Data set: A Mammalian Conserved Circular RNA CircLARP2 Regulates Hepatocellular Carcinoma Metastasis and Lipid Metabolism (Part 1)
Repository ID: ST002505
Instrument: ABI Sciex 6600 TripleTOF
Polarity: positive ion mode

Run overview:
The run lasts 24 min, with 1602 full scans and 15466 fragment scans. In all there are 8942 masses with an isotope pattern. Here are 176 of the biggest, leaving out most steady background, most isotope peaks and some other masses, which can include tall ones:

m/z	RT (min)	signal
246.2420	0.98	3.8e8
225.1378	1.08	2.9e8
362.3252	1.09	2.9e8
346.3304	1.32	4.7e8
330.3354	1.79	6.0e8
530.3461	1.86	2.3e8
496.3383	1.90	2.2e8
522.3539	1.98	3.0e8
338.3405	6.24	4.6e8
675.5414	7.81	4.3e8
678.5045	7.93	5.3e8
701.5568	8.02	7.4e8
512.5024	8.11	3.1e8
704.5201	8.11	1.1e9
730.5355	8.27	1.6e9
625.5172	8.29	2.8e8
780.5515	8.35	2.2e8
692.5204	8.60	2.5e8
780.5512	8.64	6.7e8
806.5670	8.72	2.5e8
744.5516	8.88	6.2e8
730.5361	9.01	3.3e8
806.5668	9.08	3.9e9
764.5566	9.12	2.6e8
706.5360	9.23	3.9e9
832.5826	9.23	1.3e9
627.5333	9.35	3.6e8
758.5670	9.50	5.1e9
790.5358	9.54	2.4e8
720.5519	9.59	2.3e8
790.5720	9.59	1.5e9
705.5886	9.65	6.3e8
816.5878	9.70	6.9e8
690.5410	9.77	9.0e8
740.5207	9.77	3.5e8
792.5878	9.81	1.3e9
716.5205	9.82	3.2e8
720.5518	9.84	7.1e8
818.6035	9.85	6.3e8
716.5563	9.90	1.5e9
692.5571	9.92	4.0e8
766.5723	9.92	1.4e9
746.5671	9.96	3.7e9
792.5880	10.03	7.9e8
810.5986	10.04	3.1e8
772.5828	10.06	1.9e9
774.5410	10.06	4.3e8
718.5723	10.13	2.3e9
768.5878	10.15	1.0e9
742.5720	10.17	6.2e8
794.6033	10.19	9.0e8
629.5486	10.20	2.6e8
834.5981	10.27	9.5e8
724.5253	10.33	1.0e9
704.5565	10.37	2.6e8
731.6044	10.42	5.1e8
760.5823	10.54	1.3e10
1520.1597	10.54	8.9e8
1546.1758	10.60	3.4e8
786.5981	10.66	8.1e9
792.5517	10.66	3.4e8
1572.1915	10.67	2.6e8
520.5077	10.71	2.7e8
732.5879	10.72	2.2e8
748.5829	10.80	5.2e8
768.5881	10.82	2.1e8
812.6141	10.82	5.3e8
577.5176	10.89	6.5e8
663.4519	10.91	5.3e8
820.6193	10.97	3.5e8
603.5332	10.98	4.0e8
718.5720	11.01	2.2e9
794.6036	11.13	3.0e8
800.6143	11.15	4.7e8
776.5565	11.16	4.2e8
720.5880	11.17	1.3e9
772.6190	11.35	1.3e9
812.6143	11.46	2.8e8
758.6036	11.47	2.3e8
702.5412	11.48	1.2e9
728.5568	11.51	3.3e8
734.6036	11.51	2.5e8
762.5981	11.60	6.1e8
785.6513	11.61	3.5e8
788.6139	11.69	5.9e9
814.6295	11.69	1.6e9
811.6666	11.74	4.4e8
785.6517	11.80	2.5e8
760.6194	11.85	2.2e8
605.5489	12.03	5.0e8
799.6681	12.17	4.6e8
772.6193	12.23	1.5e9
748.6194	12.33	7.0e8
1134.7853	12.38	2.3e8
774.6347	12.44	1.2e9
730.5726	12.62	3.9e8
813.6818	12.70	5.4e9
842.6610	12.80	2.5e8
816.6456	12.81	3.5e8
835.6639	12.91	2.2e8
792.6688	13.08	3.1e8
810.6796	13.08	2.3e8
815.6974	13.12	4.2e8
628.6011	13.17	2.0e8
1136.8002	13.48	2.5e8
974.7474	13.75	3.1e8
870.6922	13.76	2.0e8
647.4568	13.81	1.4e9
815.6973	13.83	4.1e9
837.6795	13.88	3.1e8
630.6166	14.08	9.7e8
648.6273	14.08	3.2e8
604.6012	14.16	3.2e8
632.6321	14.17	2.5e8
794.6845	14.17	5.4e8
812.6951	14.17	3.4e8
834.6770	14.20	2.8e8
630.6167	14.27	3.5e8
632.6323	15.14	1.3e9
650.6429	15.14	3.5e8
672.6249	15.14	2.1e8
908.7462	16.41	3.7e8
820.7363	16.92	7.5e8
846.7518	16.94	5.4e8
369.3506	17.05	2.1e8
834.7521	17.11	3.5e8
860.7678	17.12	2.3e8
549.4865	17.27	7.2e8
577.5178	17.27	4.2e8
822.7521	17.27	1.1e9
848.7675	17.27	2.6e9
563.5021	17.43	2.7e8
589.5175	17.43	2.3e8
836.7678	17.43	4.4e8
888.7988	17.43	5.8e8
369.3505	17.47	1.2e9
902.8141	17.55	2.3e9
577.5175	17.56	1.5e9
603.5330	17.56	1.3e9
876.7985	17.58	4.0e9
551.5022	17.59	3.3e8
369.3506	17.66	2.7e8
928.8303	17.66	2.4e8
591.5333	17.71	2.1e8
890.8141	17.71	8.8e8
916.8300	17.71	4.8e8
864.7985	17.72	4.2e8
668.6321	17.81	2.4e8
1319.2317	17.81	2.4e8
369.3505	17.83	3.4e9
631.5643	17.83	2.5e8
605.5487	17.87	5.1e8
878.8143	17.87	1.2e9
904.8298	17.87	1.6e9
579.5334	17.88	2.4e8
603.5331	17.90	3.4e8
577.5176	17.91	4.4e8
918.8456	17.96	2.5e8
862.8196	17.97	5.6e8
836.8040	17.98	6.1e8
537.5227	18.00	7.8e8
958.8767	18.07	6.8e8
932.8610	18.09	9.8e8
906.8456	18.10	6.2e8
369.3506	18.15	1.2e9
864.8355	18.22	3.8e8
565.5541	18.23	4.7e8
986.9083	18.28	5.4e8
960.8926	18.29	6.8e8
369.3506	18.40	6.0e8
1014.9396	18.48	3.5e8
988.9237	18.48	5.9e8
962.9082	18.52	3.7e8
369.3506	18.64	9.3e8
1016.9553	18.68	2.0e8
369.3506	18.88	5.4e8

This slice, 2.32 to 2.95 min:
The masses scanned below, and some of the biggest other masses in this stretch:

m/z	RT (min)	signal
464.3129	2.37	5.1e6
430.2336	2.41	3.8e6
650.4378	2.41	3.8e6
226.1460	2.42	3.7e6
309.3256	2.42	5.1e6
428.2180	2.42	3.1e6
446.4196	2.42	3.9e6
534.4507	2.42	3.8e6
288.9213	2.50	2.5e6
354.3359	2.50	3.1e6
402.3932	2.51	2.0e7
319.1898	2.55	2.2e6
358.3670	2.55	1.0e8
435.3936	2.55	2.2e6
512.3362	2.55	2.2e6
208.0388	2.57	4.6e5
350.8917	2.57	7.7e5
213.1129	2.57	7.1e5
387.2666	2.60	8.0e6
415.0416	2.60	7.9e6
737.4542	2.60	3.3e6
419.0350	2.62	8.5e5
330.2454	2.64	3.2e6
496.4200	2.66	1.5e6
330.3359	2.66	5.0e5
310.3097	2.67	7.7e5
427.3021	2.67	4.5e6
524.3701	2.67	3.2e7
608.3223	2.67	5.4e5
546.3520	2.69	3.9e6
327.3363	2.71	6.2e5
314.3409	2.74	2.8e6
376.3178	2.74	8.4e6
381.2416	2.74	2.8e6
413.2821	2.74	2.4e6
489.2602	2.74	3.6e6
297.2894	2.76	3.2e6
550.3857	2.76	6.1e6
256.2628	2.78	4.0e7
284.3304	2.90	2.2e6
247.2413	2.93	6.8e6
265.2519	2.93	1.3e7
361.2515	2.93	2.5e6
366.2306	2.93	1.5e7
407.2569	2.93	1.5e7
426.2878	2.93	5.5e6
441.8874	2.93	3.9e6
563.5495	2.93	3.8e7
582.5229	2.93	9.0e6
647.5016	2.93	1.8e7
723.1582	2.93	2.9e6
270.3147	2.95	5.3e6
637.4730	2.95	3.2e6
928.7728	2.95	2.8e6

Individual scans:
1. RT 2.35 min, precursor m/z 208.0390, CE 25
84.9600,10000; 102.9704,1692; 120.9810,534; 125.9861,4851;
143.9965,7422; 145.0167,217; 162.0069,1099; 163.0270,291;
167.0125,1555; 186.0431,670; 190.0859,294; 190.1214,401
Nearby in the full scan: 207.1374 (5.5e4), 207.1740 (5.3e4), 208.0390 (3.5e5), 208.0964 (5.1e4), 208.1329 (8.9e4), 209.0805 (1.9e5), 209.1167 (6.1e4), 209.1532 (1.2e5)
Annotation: Likely calcium adduct ion: CaC7H10N3O2+. Confidence 0.80.

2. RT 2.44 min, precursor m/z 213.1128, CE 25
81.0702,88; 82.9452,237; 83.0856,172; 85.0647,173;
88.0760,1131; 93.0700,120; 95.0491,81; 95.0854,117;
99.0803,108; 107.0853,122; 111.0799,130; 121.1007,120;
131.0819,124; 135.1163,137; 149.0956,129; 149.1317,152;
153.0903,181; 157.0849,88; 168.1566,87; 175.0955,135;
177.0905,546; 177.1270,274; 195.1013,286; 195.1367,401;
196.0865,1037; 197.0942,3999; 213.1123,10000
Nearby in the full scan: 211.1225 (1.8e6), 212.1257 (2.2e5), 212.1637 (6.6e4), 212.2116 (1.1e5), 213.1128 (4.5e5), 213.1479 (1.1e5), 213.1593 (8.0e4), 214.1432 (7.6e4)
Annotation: Likely formula C12H12N4 ([M+H]+, ion C12H13N4+). Confidence 0.86.
Assigned peaks: 196.0865 = C12H10N3+; 197.0942 = C12H11N3+•; 213.1123 = C12H13N4+ precursor
Chance of each structure for C12H12N4 [M+H]+: carbazole-3,6,9-triamine, Nc1ccc2c(c1)c1cc(N)ccc1n2N: 0.13; carbazole-2,7,9-triamine, Nc1ccc2c3ccc(N)cc3n(N)c2c1: 0.10; 5,10-dihydrophenazine-2,8-diamine, Nc1ccc2c(c1)Nc1cc(N)ccc1N2: 0.05; biphenylene-2,3,6,7-tetramine, Nc1cc2c(cc1N)-c1cc(N)c(N)cc1-2: 0.05; something else: 0.67

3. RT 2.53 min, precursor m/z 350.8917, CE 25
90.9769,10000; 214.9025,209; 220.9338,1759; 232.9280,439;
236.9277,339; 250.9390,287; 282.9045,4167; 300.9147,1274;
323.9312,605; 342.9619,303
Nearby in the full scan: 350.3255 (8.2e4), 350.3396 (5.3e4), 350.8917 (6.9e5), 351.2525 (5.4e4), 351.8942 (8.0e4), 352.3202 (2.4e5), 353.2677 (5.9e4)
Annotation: Reads as inorganic or metal-containing ion. Confidence 0.80.

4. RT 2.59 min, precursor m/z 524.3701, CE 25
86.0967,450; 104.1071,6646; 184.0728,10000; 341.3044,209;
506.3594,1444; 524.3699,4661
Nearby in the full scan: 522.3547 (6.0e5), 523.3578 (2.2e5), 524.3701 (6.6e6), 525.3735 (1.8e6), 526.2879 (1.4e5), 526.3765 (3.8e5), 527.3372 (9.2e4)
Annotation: [M+H]+ of LPC 18:0, C26H54NO7P (rule-based lipid annotation).
Assigned peaks: 86.0967 = C5H12N+; 104.1071 = C5H14NO+; 184.0728 = C5H15NO4P+; 506.3594 = C26H53NO6P+; 524.3699 = C26H55NO7P+ precursor

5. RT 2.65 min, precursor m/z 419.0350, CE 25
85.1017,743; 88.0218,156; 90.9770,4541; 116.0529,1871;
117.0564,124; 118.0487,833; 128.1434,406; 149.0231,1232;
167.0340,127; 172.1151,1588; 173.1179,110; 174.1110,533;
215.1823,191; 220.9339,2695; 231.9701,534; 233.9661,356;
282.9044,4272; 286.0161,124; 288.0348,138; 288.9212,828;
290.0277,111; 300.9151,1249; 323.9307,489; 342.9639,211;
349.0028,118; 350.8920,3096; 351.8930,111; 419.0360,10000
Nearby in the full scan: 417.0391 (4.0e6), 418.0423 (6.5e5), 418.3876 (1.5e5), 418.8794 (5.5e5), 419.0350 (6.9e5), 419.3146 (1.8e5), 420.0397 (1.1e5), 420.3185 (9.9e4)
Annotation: Fragments with one fitting formula: 128.1434 C8H18N+, 85.1017 C6H13+. The spectrum may be mixed.

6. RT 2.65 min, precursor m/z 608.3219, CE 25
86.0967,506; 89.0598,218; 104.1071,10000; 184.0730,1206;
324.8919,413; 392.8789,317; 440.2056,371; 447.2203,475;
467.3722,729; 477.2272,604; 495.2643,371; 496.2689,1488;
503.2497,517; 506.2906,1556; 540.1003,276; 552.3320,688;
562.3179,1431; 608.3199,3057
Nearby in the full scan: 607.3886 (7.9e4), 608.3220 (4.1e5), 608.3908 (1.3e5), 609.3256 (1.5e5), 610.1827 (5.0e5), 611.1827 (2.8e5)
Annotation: Mass differences fit CH2O2 to 562.3179. Fragments with one fitting formula: 104.1071 C5H14NO+, 86.0967 C5H12N+. Possible markers: 104.1071 (choline).

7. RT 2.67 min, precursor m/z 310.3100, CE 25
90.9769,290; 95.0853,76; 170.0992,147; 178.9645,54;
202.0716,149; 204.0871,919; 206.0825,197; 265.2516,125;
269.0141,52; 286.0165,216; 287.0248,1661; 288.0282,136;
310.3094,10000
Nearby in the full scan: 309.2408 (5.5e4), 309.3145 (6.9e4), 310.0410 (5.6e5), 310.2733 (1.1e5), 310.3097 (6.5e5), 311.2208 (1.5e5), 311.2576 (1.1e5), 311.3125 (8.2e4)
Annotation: Tentative composition C20H40NO+. This ion alone may not settle the call. The spectrum may be mixed.

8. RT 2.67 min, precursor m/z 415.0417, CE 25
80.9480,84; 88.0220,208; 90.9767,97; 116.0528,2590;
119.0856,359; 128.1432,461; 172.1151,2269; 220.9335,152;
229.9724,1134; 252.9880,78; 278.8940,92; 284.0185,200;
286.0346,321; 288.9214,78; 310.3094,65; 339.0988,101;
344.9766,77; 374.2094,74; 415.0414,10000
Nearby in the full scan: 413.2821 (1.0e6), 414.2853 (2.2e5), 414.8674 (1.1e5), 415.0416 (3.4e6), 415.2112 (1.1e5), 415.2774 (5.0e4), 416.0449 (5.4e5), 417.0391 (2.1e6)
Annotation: Fragments with one fitting formula: 128.1432 C8H18N+, 119.0856 C9H11+.

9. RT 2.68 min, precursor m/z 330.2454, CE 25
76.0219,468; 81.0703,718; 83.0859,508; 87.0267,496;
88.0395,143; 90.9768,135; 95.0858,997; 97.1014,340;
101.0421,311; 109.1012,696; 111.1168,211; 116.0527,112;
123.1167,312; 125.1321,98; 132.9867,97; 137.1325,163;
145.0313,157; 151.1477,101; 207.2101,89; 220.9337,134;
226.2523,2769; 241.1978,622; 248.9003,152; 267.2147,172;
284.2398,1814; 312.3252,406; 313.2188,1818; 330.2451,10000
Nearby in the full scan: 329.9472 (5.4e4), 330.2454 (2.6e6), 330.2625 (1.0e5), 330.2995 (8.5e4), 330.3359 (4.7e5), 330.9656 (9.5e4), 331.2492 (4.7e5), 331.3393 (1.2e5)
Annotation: Likely formula C18H35NO2S ([M+H]+, ion C18H36NO2S+). Confidence 0.93.
Assigned peaks: 76.0219 = C2H6NS+; 81.0703 = C6H9+; 83.0859 = C6H11+; 87.0267 = C4H7S+; 88.0395 = C3H6NO2+; 95.0858 = C7H11+; 97.1014 = C7H13+; 101.0421 = C5H9S+; 109.1012 = C8H13+; 111.1168 = C8H15+; 116.0527 = C5H10NS+; 123.1167 = C9H15+; 137.1325 = C10H17+; 145.0313 = C6H9O2S+; 226.2523 = C15H32N+; 241.1978 = C15H29S+; 267.2147 = C17H31S+; 284.2398 = C17H34NS+; 313.2188 = C18H33O2S+; 330.2451 = C18H36NO2S+ precursor
Chance of each structure for C18H35NO2S [M+H]+: CCCCCCCCCCCCCCC1NC(C(=O)O)CS1 (in silico): 0.20; something else: 0.80

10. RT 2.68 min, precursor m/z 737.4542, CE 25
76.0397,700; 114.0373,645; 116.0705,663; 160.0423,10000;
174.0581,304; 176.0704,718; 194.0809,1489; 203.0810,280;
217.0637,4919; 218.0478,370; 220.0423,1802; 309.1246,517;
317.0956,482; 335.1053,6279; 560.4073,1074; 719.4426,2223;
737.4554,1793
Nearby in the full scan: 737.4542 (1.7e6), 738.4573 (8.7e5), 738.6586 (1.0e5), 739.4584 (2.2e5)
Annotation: Fragments with one fitting formula: 116.0705 C5H10NO2+, 76.0397 C2H6NO2+. Tentative formulas, best first: C43H65N2O6S+, score 0.10.

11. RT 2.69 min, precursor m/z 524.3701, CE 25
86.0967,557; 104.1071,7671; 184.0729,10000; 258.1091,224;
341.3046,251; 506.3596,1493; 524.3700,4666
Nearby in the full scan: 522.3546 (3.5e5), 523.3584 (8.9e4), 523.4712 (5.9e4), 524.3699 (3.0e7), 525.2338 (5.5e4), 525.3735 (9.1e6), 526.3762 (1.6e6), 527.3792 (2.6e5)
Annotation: lysophosphatidylcholine; LPC 18:0; C26H54NO7P; [M+H]+.
Assigned peaks: 86.0967 = C5H12N+; 104.1071 = C5H14NO+; 184.0729 = C5H15NO4P+; 506.3596 = C26H53NO6P+; 524.3700 = C26H55NO7P+ precursor

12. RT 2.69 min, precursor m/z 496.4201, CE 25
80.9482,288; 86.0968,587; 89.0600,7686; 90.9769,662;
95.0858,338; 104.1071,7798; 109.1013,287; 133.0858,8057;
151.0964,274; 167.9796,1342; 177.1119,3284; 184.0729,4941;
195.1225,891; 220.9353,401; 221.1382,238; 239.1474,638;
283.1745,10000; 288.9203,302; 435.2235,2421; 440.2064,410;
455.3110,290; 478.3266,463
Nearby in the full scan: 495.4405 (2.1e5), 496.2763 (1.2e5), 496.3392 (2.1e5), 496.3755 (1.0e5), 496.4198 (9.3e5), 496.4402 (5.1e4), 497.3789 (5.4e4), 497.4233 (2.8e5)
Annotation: Fragments with one fitting formula: 133.0858 C6H13O3+, 104.1071 C5H14NO+, 89.0600 C4H9O2+, 86.0968 C5H12N+. Possible markers: 133.0858 (polyethylene glycol unit), 104.1071 (choline), 89.0600 (polyethylene glycol unit).

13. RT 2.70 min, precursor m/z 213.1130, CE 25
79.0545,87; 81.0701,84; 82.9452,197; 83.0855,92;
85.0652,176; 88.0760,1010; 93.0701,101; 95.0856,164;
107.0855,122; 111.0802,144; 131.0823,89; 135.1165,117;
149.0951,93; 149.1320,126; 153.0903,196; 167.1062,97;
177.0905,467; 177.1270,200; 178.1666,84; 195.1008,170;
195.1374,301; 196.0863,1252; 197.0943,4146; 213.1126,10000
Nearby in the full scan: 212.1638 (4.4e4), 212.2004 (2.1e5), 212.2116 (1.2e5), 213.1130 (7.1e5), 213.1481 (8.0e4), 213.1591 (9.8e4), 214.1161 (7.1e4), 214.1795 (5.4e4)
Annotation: Likely formula C12H12N4 ([M+H]+, ion C12H13N4+). Confidence 0.86.
Assigned peaks: 196.0863 = C12H10N3+; 197.0943 = C12H11N3+•; 213.1126 = C12H13N4+ precursor
Chance of each structure for C12H12N4 [M+H]+: carbazole-3,6,9-triamine, Nc1ccc2c(c1)c1cc(N)ccc1n2N: 0.13; carbazole-2,7,9-triamine, Nc1ccc2c3ccc(N)cc3n(N)c2c1: 0.10; 5,10-dihydrophenazine-2,8-diamine, Nc1ccc2c(c1)Nc1cc(N)ccc1N2: 0.05; biphenylene-2,3,6,7-tetramine, Nc1cc2c(cc1N)-c1cc(N)c(N)cc1-2: 0.05; something else: 0.67

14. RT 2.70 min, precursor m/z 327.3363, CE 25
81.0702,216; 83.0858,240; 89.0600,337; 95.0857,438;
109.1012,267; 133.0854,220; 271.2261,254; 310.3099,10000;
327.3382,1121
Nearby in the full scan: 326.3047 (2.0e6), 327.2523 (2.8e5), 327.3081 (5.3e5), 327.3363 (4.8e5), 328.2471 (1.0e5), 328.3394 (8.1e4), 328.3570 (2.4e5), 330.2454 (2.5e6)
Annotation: Tentatively N-(2-aminoethyl)octadecanamide, CCCCCCCCCCCCCCCCCC(=O)NCCN or a related isomer (C20H42N2O, [M+H]+). Confidence 0.66. The spectrum may be mixed.
Assigned peaks: 95.0857 = C7H11+; 310.3099 = C20H40NO+; 327.3382 = C20H43N2O+ precursor

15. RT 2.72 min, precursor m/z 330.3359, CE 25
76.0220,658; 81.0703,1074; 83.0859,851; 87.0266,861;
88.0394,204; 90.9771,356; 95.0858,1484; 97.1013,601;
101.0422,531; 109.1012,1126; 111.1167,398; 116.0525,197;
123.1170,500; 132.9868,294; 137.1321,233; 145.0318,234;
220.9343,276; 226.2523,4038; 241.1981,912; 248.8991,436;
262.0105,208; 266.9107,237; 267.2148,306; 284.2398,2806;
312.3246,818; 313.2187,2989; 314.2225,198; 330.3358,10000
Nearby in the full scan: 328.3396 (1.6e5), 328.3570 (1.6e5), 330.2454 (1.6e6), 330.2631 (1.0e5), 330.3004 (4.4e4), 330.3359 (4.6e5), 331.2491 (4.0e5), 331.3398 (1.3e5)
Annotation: Tentative composition C20H44NO2+. The spectrum may be mixed.

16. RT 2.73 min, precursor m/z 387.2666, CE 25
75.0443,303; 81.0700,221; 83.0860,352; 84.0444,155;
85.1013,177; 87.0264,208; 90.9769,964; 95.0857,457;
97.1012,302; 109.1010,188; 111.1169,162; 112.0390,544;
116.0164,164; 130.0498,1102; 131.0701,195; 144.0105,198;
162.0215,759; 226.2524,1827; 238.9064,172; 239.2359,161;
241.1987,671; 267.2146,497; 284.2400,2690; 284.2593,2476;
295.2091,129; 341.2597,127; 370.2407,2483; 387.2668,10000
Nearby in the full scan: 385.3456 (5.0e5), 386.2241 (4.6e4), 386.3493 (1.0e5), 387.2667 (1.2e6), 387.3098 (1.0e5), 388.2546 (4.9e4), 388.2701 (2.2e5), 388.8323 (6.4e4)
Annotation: Likely formula C20H38N2O3S ([M+H]+, ion C20H39N2O3S+). Confidence 0.95. Likely class: Carboxylic acids and derivatives.
Assigned peaks: 75.0443 = C3H7O2+; 81.0700 = C6H9+; 83.0860 = C6H11+; 84.0444 = C4H6NO+; 85.1013 = C6H13+; 87.0264 = C4H7S+; 95.0857 = C7H11+; 97.1012 = C7H13+; 109.1010 = C8H13+; 111.1169 = C8H15+; 112.0390 = C5H6NO2+; 116.0164 = C4H6NOS+; 130.0498 = C5H8NO3+; 131.0701 = C6H11O3+; 144.0105 = C5H6NO2S+; 162.0215 = C5H8NO3S+; 226.2524 = C15H32N+; 241.1987 = C15H29S+; 267.2146 = C17H31S+; 284.2400 = C17H34NS+; 284.2593 = C17H34NO2+; 295.2091 = C18H31OS+; 370.2407 = C20H36NO3S+; 387.2668 = C20H39N2O3S+ precursor
Chance of each structure for C20H38N2O3S [M+H]+: CCCCCCCCCCCCCCC1NC(C(=O)NCC(=O)O)CS1 (in silico): 0.19; something else: 0.81

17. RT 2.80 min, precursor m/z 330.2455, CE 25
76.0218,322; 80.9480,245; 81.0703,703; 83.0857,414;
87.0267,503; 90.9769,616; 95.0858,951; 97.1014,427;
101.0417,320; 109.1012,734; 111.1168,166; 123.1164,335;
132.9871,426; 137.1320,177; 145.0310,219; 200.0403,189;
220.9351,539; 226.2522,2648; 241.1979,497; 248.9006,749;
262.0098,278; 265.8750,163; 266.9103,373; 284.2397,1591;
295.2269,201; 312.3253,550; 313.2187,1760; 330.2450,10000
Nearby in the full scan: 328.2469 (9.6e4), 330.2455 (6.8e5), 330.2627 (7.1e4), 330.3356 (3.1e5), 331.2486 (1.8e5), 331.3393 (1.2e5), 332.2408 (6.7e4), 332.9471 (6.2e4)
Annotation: Likely formula C18H35NO2S ([M+H]+, ion C18H36NO2S+). Confidence 0.93. Likely class: Carboxylic acids and derivatives.
Assigned peaks: 76.0218 = C2H6NS+; 81.0703 = C6H9+; 83.0857 = C6H11+; 87.0267 = C4H7S+; 95.0858 = C7H11+; 97.1014 = C7H13+; 101.0417 = C5H9S+; 109.1012 = C8H13+; 111.1168 = C8H15+; 123.1164 = C9H15+; 137.1320 = C10H17+; 145.0310 = C6H9O2S+; 226.2522 = C15H32N+; 241.1979 = C15H29S+; 313.2187 = C18H33O2S+; 330.2450 = C18H36NO2S+ precursor
Chance of each structure for C18H35NO2S [M+H]+: CCCCCCCCCCCCCCC1NC(C(=O)O)CS1 (in silico): 0.20; something else: 0.80

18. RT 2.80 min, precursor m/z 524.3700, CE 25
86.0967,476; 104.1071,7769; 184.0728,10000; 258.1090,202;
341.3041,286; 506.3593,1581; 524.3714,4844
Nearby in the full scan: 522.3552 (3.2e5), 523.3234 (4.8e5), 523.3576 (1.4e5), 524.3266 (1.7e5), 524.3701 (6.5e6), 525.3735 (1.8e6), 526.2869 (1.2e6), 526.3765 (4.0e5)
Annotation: LPC 18:0, C26H54NO7P, [M+H]+; lysophosphatidylcholine by its class-specific fragments.
Assigned peaks: 86.0967 = C5H12N+; 104.1071 = C5H14NO+; 184.0728 = C5H15NO4P+; 506.3593 = C26H53NO6P+; 524.3714 = C26H55NO7P+ precursor

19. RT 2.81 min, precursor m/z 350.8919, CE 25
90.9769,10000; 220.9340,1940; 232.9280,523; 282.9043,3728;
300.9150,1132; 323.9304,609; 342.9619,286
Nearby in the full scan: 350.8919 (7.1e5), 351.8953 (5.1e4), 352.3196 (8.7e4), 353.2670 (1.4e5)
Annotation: Reads as inorganic or metal-containing ion. Confidence 0.80.

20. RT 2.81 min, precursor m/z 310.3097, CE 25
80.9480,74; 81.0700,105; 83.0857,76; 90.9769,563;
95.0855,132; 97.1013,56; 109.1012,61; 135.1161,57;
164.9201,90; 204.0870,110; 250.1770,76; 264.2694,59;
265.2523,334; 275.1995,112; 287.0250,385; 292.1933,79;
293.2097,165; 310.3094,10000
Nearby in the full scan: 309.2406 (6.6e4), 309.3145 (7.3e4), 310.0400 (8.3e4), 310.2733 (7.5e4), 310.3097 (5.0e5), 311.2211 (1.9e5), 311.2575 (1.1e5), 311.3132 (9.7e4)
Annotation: Comes out with scan 14, and the two masses fit one molecule, C20H42N2O, as [M+H]+ there and [M+H-NH3]+ here. The ion is then C20H40NO+.

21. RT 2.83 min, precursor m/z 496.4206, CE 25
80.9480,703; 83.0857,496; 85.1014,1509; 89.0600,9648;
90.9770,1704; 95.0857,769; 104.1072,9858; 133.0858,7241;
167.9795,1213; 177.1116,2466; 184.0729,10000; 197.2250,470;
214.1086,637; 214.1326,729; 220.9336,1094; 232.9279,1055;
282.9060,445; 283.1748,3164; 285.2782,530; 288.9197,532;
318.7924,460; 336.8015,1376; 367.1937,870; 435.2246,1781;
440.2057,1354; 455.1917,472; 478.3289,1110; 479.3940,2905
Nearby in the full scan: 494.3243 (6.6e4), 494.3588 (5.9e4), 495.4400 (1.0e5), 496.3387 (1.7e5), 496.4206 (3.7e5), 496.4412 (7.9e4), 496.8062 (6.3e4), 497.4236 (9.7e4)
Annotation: Fragments with one fitting formula: 133.0858 C6H13O3+, 104.1072 C5H14NO+, 95.0857 C7H11+, 89.0600 C4H9O2+, 85.1014 C6H13+. Possible markers: 133.0858 (polyethylene glycol unit), 104.1072 (choline), 89.0600 (polyethylene glycol unit).

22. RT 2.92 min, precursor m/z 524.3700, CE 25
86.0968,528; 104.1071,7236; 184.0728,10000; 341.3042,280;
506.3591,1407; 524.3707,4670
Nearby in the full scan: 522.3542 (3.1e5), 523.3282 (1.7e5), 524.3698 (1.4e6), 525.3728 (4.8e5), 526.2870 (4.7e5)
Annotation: Lipid: LPC 18:0 (C26H54NO7P, [M+H]+). The spectrum gives chain length, not branching or attachment site.
Assigned peaks: 86.0968 = C5H12N+; 104.1071 = C5H14NO+; 184.0728 = C5H15NO4P+; 506.3591 = C26H53NO6P+; 524.3707 = C26H55NO7P+ precursor

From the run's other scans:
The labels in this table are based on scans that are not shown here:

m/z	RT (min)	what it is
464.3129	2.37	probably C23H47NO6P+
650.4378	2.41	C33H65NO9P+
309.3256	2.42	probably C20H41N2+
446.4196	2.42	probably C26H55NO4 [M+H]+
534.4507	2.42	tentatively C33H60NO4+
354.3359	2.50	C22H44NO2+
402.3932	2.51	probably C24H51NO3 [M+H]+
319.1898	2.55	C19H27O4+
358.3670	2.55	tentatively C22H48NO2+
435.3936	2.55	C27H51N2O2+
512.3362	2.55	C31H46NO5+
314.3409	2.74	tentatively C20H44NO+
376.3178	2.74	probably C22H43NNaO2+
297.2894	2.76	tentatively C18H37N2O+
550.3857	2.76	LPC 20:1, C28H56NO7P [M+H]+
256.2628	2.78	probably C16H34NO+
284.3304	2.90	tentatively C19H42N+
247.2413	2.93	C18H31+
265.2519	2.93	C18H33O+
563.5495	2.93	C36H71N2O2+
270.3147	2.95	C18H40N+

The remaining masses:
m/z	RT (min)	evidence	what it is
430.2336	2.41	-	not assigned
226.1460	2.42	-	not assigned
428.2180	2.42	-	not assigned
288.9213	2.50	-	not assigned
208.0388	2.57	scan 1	probably a calcium adduct ion
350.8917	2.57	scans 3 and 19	probably an inorganic or metal-containing ion
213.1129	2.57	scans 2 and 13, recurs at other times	probably C12H12N4 [M+H]+ (perhaps background, or a peak's tail)
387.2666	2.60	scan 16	probably C20H38N2O3S [M+H]+
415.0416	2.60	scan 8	not assigned
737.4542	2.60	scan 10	not assigned
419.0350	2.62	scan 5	not assigned
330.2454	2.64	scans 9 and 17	probably C18H35NO2S [M+H]+
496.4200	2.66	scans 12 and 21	not assigned
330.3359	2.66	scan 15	tentatively C20H44NO2+ (the spectrum may be mixed)
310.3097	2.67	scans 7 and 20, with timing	probably [M+H-NH3]+ of the molecule that gives 327.3363 (tentatively N-(2-aminoethyl)octadecanamide or an isomer), usually a lab contaminant
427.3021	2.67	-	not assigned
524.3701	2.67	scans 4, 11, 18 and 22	LPC 18:0, C26H54NO7P [M+H]+
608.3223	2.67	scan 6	not assigned
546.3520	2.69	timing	probably [M+Na]+ of the molecule that gives 524.3701 (LPC 18:0)
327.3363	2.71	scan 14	tentatively N-(2-aminoethyl)octadecanamide or an isomer, C20H42N2O [M+H]+ (the spectrum may be mixed), usually a lab contaminant
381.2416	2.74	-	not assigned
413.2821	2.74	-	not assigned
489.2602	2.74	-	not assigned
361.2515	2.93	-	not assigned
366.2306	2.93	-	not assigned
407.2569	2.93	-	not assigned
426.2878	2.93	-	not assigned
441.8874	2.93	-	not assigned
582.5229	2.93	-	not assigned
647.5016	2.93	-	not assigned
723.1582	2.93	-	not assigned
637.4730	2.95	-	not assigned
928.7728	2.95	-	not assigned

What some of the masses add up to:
- At 2.67 min, 2 masses probably come from one molecule, LPC 18:0 (C26H54NO7P): 524.3701 [M+H]+ and 546.3520 [M+Na]+.
- At 2.71 min, 2 masses probably come from one molecule, tentatively N-(2-aminoethyl)octadecanamide or an isomer (C20H42N2O), usually a lab contaminant: 327.3363 [M+H]+ and 310.3097 [M+H-NH3]+.